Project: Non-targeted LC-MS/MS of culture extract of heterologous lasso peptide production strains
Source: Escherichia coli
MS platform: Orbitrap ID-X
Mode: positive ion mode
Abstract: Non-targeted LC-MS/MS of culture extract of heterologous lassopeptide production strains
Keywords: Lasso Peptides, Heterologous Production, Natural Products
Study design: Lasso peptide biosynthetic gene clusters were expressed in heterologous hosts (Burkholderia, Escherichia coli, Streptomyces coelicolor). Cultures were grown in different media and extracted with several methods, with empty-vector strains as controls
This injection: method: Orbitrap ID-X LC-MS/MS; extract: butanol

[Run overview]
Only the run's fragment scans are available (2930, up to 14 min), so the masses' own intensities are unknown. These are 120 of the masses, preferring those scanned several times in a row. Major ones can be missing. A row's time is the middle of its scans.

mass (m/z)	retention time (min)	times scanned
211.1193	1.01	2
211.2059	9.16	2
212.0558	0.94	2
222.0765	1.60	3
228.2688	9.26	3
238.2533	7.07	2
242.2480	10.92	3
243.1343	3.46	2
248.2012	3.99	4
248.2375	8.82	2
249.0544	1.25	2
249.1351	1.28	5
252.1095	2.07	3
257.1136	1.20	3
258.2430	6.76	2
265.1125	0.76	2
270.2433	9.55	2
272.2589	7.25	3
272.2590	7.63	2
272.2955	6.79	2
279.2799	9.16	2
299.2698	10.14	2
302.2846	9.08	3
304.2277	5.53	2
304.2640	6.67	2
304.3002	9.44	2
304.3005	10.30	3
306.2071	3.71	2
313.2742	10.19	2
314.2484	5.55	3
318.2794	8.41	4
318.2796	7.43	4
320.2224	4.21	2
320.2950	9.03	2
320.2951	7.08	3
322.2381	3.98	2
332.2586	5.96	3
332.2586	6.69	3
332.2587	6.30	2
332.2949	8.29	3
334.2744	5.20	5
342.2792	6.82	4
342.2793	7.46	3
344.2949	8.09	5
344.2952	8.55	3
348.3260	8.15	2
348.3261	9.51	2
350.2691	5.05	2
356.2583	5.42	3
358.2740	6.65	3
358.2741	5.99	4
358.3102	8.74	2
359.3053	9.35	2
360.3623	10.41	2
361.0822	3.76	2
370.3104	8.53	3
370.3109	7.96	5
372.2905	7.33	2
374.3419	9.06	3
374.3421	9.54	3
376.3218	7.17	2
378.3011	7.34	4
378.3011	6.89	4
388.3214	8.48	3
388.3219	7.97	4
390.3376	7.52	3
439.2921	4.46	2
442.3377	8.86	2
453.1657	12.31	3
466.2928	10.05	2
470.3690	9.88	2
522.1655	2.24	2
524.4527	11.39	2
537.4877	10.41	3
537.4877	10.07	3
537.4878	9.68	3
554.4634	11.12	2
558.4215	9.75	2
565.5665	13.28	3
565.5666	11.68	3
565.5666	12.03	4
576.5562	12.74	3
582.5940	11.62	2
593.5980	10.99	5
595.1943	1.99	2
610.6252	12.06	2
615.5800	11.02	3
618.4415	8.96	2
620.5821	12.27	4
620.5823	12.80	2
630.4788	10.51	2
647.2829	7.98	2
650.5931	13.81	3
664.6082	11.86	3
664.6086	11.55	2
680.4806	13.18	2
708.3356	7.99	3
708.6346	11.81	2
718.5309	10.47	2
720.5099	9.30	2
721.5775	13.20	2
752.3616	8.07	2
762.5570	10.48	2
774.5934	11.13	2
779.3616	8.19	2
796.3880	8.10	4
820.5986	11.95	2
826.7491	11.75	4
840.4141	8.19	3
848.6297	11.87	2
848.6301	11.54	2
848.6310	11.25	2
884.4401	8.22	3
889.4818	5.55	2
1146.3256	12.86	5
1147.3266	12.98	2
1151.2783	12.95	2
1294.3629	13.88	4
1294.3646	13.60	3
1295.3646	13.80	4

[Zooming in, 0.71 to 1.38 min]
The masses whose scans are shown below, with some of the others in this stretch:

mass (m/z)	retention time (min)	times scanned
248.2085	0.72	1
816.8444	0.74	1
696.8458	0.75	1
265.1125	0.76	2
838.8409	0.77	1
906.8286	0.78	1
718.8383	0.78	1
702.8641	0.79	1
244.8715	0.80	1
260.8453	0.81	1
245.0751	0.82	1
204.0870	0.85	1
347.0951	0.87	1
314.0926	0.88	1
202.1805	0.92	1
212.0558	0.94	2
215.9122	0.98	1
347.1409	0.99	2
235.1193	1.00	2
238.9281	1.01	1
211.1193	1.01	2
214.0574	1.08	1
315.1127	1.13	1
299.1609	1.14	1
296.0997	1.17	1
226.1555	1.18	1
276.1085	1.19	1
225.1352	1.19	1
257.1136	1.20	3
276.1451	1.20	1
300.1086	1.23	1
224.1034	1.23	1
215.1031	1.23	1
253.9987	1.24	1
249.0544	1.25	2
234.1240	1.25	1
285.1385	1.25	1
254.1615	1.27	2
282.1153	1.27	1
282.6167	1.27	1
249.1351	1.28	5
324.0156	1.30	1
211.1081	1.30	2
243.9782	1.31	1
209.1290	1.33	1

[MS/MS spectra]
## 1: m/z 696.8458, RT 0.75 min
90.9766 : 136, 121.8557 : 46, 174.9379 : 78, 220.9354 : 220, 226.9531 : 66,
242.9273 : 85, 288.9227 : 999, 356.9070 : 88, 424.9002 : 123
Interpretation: Reads as inorganic or metal-containing ion. (p = 0.80)

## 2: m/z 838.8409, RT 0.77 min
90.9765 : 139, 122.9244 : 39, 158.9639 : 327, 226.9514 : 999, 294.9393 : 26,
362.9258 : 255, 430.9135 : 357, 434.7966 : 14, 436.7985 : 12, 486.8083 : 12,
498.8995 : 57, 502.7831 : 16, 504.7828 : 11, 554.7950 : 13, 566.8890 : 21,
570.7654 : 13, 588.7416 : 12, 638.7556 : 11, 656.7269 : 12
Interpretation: Reads as salt cluster ion. This scan alone may not settle the call. (p = 0.70)

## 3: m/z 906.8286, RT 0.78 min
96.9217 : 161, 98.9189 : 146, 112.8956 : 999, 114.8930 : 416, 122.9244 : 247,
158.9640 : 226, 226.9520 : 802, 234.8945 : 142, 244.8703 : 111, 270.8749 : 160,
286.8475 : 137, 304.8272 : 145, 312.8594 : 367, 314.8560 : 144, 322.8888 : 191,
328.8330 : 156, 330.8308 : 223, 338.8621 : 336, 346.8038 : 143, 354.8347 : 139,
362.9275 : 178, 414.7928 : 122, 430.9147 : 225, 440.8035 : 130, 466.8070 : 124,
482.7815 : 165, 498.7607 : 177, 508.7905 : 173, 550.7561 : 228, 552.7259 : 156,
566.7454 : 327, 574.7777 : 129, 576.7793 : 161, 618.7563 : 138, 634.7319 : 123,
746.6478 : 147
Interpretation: Reads as salt cluster ion. This scan alone may not settle the call. (p = 0.88)

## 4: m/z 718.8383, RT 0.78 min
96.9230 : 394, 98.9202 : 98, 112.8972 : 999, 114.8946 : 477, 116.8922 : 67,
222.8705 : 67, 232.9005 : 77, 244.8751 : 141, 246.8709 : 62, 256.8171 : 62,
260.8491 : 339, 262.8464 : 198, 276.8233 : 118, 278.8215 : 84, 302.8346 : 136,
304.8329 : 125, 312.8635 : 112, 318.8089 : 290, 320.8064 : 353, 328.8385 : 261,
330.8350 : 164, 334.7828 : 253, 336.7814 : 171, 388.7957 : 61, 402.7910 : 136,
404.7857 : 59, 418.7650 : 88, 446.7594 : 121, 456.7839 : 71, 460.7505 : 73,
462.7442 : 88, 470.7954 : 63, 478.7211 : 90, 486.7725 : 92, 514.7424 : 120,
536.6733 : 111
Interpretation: Reads as salt cluster ion (C10H10O20Na10K+). This scan alone may not settle the call. (p = 0.81)

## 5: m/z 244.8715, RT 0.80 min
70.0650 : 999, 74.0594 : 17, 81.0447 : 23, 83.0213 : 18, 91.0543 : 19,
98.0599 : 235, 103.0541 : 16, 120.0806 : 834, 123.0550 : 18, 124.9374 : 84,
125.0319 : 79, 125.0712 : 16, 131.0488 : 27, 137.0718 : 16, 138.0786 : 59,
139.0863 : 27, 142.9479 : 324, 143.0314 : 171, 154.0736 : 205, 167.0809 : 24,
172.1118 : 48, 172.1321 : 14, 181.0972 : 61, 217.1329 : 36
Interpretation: Not annotated.

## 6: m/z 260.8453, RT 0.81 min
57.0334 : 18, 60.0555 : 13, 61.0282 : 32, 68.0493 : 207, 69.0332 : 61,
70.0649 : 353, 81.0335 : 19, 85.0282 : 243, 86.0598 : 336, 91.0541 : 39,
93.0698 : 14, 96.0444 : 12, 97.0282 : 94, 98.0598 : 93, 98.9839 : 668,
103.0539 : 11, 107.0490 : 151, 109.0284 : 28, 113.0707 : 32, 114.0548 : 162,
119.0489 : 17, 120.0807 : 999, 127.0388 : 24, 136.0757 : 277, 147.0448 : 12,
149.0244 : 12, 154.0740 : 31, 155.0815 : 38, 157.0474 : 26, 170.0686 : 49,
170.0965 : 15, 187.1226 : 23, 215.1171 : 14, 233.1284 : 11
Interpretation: Not annotated.

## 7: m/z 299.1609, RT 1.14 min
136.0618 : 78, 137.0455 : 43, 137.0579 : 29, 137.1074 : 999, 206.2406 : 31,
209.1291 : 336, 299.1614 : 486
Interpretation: Neutral losses: C6H10O5 to 137.1074. Fragments with one fitting formula: 137.1074 C8H13N2+, 136.0618 C5H6N5+.

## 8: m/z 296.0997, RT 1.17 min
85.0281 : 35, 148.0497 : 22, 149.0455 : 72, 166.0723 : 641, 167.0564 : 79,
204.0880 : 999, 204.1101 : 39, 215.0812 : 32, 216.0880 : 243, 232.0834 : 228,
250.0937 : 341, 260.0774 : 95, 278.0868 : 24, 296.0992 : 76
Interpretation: Neutral losses: CH2O2 to 250.0937, CH2O2 + H2O to 232.0834. Formula candidates: C11H14N5O5+, score 0.90. The first would be C11H13N5O5 as [M+H]+. Under C11H14N5O5+: fragment formulas: 260.0774 C11H10N5O3+, 250.0937 C10H12N5O3+, 232.0834 C10H10N5O2+, 216.0880 C10H10N5O+, 204.0880 C9H10N5O+, 167.0564 C6H7N4O2+, 166.0723 C6H8N5O+, 149.0455 C6H5N4O+.

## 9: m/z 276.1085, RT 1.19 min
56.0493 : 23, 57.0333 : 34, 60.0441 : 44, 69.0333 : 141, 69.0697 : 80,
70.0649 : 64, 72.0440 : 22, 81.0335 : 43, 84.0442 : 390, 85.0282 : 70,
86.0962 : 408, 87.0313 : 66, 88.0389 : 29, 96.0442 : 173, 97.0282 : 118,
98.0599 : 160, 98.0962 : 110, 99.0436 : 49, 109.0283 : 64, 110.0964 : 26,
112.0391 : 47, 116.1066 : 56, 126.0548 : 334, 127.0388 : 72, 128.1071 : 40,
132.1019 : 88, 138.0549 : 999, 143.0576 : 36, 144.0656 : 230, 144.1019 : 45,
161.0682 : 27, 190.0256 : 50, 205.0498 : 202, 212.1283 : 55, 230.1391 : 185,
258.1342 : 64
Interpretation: [M+H-H2O]+ of C11H19NO8; a weak lead is N-Acetylmuramic Acid, CC(=O)NC1C(O)OC(CO)C(O)C1OC(C)C(=O)O or something close to it. (p = 0.68).
Ranked candidates for C11H19NO8 [M+H-H2O]+:
- N-Acetylmuramic Acid, CC(=O)NC1C(O)OC(CO)C(O)C1OC(C)C(=O)O 25%
- other 75%
Fragment ions:
- 205.0498 = C11H9O4+
- 144.1019 = C7H14NO2+ (C4H4O5 lost)
- 144.0656 = C6H10NO3+ (C5H8O4 lost)
- 138.0549 = C7H8NO2+ (C4H10O5 lost)
- 132.1019 = C6H14NO2+ (C5H4O5 lost)
- 127.0388 = C6H7O3+ (C5H11NO4 lost)
- 126.0548 = C6H8NO2+ (C5H10O5 lost)
- 116.1066 = C6H14NO+ (C5H4O6 lost)
- 112.0391 = C5H6NO2+ (C6H12O5 lost)
- 109.0283 = C6H5O2+ (C5H13NO5 lost)
- 99.0436 = C5H7O2+ (C6H11NO5 lost)
- 98.0962 = C6H12N+ (C5H6O7 lost)
- 98.0599 = C5H8NO+ (C6H10O6 lost)
- 97.0282 = C5H5O2+ (C6H13NO5 lost)
- 96.0442 = C5H6NO+ (C6H12O6 lost)
- 86.0962 = C5H12N+ (C6H6O7 lost)
- 85.0282 = C4H5O2+ (C7H13NO5 lost)
- 84.0442 = C4H6NO+ (C7H12O6 lost)
- 81.0335 = C5H5O+ (C6H13NO6 lost)
- 70.0649 = C4H8N+
- 69.0697 = C5H9+
- 69.0333 = C4H5O+
- 60.0441 = C2H6NO+

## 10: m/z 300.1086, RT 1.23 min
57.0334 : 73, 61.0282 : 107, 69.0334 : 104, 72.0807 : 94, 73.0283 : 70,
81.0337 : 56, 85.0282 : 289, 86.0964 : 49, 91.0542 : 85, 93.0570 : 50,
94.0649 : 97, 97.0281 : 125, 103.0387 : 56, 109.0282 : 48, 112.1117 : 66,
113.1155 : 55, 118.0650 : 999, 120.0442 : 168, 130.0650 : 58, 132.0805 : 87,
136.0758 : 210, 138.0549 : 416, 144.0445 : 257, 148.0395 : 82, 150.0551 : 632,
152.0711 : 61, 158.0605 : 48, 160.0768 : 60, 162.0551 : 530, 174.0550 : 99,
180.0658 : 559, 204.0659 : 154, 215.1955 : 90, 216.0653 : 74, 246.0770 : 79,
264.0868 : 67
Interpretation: [M+H]+ of C13H17NO7; a weak lead is N-(4-carboxyphenyl)hexopyranosylamine, O=C(O)c1ccc(NC2OC(CO)C(O)C(O)C2O)cc1 or something close to it. (p = 0.66).
Ranked candidates for C13H17NO7 [M+H]+:
- N-(4-carboxyphenyl)hexopyranosylamine, O=C(O)c1ccc(NC2OC(CO)C(O)C(O)C2O)cc1 11%
- O=C(O)c1cccc(NC2OC(CO)C(O)C(O)C2O)c1 5%
- other 84%
Fragment ions:
- 264.0868 = C13H14NO5+ (2 H2O lost)
- 216.0653 = C12H10NO3+
- 204.0659 = C11H10NO3+
- 180.0658 = C9H10NO3+ (C4H8O4 lost)
- 174.0550 = C10H8NO2+
- 162.0551 = C9H8NO2+ (C4H10O5 lost)
- 158.0605 = C10H8NO+
- 152.0711 = C8H10NO2+ (C5H8O5 lost)
- 150.0551 = C8H8NO2+ (C5H10O5 lost)
- 148.0395 = C8H6NO2+ (C5H12O5 lost)
- 144.0445 = C9H6NO+
- 138.0549 = C7H8NO2+ (C6H10O5 lost)
- 136.0758 = C8H10NO+ (C5H8O6 lost)
- 132.0805 = C9H10N+ (C4H8O7 lost)
- 130.0650 = C9H8N+ (C4H10O7 lost)
- 120.0442 = C7H6NO+ (C6H12O6 lost)
- 118.0650 = C8H8N+ (C5H10O7 lost)
- 112.1117 = C7H14N+ (C6H4O7 lost)
- 109.0282 = C6H5O2+ (C7H13NO5 lost)
- 103.0387 = C4H7O3+ (C9H11NO4 lost)
- 97.0281 = C5H5O2+
- 94.0649 = C6H8N+
- 91.0542 = C7H7+
- 86.0964 = C5H12N+
- 85.0282 = C4H5O2+
- 81.0337 = C5H5O+
- 73.0283 = C3H5O2+
- 72.0807 = C4H10N+
- 69.0334 = C4H5O+
- 61.0282 = C2H5O2+
- 57.0334 = C3H5O+

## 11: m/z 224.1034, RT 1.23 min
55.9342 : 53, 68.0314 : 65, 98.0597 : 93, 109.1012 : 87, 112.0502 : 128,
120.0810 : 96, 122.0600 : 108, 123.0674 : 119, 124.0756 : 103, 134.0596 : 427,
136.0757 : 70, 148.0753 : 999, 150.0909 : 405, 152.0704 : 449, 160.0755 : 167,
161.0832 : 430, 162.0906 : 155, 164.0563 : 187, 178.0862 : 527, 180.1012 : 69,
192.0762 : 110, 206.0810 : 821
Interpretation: Best ion formula, uncertain: C10H14N3O3+. This scan alone may not settle the call. (p = 0.73).
Fragment ions:
- 192.0762 = C9H10N3O2+ (CH4O lost)
- 152.0704 = C8H10NO2+ (C2H4N2O lost)
- 150.0909 = C9H12NO+ (CH2N2O2 lost)
- 148.0753 = C9H10NO+ (CH4N2O2 lost)
- 136.0757 = C8H10NO+ (C2H4N2O2 lost)
- 134.0596 = C8H8NO+ (C2H6N2O2 lost)
- 124.0756 = C7H10NO+ (C3H4N2O2 lost)
- 123.0674 = C7H9NO+•
- 122.0600 = C7H8NO+ (C3H6N2O2 lost)
- 120.0810 = C8H10N+ (C2H4N2O3 lost)
- 112.0502 = C4H6N3O+ (C6H8O2 lost)
- 109.1012 = C8H13+ (C2HN3O3 lost)
- 98.0597 = C5H8NO+ (C5H6N2O2 lost)

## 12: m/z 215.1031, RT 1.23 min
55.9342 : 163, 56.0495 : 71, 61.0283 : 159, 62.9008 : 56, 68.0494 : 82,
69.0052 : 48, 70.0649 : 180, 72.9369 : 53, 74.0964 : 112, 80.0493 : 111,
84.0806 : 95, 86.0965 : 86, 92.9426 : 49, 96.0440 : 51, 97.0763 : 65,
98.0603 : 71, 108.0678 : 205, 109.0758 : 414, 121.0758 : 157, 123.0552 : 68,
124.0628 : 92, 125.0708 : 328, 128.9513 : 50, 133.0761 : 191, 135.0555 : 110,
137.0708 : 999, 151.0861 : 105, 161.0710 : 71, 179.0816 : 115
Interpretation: C9H15N2O4+; most likely C9H14N2O4 as [M+H]+. No structure assigned. (p = 0.98).
Ranked candidates for C9H14N2O4 [M+H]+:
- 1-(5-methylpyrazin-2-yl)butane-1,2,3,4-tetrol, Cc1cnc(C(O)C(O)C(O)CO)cn1 11%
- 1-(6-methylpyrazin-2-yl)butane-1,2,3,4-tetrol, Cc1cncc(C(O)C(O)C(O)CO)n1 7%
- other 82%
Fragment ions:
- 179.0816 = C9H11N2O2+ (2 H2O lost)
- 161.0710 = C9H9N2O+ (3 H2O lost)
- 151.0861 = C8H11N2O+ (CH2O2 + H2O lost)
- 137.0708 = C7H9N2O+ (C2H6O3 lost)
- 135.0555 = C7H7N2O+
- 133.0761 = C8H9N2+
- 125.0708 = C6H9N2O+ (C3H6O3 lost)
- 123.0552 = C6H7N2O+ (C3H8O3 lost)
- 121.0758 = C7H9N2+ (C2H6O4 lost)
- 109.0758 = C6H9N2+ (C3H6O4 lost)
- 108.0678 = C6H8N2+•
- 98.0603 = C5H8NO+ (C4H7NO3 lost)
- 97.0763 = C5H9N2+ (C4H6O4 lost)
- 96.0440 = C5H6NO+ (C4H9NO3 lost)
- 86.0965 = C5H12N+ (C4H3NO4 lost)
- 84.0806 = C5H10N+ (C4H5NO4 lost)
- 80.0493 = C5H6N+ (C4H9NO4 lost)
- 74.0964 = C4H12N+ (C5H3NO4 lost)
- 70.0649 = C4H8N+ (C5H7NO4 lost)
- 68.0494 = C4H6N+ (C5H9NO4 lost)
- 61.0283 = C2H5O2+ (C7H10N2O2 lost)
- 56.0495 = C3H6N+ (C6H9NO4 lost)

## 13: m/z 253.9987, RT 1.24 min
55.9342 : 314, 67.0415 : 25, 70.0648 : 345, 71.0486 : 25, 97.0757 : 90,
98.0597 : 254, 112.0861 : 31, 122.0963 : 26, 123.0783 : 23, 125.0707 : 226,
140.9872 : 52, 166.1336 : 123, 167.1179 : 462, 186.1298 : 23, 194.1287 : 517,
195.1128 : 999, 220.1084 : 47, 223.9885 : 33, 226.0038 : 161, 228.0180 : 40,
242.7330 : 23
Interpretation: Neutral losses: CO to 226.0038.

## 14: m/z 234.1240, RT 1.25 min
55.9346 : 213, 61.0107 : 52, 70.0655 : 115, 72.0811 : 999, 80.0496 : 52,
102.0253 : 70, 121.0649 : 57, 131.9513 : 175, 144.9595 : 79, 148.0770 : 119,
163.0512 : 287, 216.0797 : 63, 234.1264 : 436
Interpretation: C12H16N3O2+; most likely C12H15N3O2 as [M+H]+. No structure assigned. This scan alone may not settle the call. (p = 0.88).
Fragment ions:
- 121.0649 = C8H9O+ (C4H7N3O lost)
- 80.0496 = C5H6N+ (C7H10N2O2 lost)
- 72.0811 = C4H10N+ (C8H6N2O2 lost)
- 70.0655 = C4H8N+ (C8H8N2O2 lost)

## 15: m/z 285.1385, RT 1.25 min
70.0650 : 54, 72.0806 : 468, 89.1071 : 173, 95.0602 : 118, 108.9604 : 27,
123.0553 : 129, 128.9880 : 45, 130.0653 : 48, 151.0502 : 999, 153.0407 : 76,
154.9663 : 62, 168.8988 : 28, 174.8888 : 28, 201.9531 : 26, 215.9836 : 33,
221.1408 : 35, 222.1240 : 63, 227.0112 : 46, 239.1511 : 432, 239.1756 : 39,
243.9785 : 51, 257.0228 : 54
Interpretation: Fragments with one fitting formula: 123.0553 C6H7N2O+, 95.0602 C5H7N2+, 89.1071 C4H13N2+, 72.0806 C4H10N+, 70.0650 C4H8N+.

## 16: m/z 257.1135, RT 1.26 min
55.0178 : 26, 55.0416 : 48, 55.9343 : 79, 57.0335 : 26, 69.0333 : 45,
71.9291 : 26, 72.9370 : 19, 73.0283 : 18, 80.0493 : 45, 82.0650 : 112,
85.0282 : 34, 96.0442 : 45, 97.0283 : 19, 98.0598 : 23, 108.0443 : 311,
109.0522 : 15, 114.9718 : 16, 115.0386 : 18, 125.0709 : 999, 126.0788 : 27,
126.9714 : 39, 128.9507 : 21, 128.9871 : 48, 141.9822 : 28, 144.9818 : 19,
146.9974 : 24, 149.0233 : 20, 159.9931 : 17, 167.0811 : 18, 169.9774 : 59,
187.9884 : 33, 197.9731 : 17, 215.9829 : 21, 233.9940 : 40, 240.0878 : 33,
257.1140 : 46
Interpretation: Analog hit: Nicotinamide riboside | NC(=O)c1ccc[n+](C2OC(CO)C(O)C2O)c1 | [M]+ | delta +2.0157 | +H2. 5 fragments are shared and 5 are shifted. Ion formula C11H17N2O5+. The formula is firmer than the structure.
Fragment ions:
- 257.1140 = C11H17N2O5+ (precursor)
- 125.0709 = C6H9N2O+ (C5H8O4 lost)
- 108.0443 = C6H6NO+ (C5H11NO4 lost)
- 98.0598 = C5H8NO+ (C6H9NO4 lost)
- 96.0442 = C5H6NO+ (C6H11NO4 lost)
- 85.0282 = C4H5O2+ (C7H12N2O3 lost)
- 82.0650 = C5H8N+ (C6H9NO5 lost)
- 80.0493 = C5H6N+ (C6H11NO5 lost)
- 73.0283 = C3H5O2+ (C8H12N2O3 lost)
- 69.0333 = C4H5O+ (C7H12N2O4 lost)
- 57.0335 = C3H5O+
- 55.0178 = C3H3O+

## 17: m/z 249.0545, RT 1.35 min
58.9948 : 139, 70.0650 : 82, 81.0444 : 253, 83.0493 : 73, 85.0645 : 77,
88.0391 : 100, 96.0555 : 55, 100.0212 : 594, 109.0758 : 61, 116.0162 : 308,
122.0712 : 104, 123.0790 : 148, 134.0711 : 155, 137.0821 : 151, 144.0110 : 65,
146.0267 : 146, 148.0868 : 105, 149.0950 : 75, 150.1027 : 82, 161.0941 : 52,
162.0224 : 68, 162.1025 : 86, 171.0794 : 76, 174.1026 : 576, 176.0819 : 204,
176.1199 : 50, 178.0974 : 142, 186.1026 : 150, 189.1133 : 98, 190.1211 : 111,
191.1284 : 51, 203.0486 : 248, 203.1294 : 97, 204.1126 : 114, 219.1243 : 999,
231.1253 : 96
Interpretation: Composition C8H13N2O5S+; not identified further. This scan alone may not settle the call.

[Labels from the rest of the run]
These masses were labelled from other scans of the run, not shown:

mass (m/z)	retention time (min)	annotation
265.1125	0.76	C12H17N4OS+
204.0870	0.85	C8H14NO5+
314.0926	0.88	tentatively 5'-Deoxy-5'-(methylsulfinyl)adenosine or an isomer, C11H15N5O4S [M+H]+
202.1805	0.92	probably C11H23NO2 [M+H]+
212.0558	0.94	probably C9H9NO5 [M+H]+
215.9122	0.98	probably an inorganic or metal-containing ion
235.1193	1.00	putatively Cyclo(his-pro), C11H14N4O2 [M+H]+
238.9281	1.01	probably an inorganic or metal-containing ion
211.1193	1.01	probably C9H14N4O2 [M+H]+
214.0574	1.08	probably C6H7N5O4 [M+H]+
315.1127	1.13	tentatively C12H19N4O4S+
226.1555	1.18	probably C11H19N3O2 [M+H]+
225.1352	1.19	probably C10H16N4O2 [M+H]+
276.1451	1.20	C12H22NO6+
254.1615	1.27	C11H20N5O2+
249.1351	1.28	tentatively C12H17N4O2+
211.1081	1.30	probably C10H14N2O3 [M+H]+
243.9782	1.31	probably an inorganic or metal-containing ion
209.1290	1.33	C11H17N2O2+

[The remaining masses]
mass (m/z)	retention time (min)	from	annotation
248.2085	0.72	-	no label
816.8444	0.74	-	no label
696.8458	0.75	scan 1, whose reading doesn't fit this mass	no label
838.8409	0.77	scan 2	probably a salt cluster ion
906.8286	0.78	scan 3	probably a salt cluster ion
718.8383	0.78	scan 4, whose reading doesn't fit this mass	no label
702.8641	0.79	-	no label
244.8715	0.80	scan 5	no label
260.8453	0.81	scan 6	no label
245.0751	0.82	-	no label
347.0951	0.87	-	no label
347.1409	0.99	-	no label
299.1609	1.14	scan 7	no label
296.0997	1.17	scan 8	no label
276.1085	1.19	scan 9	tentatively N-Acetylmuramic Acid or an isomer, C11H19NO8 [M+H-H2O]+
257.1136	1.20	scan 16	C11H17N2O5+
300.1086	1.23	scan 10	tentatively N-(4-carboxyphenyl)hexopyranosylamine or an isomer, C13H17NO7 [M+H]+
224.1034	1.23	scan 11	tentatively C10H14N3O3+
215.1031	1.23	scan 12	probably C9H14N2O4 [M+H]+
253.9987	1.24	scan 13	no label
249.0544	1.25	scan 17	probably C8H13N2O5S+
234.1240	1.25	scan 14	probably C12H15N3O2 [M+H]+
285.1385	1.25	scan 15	no label
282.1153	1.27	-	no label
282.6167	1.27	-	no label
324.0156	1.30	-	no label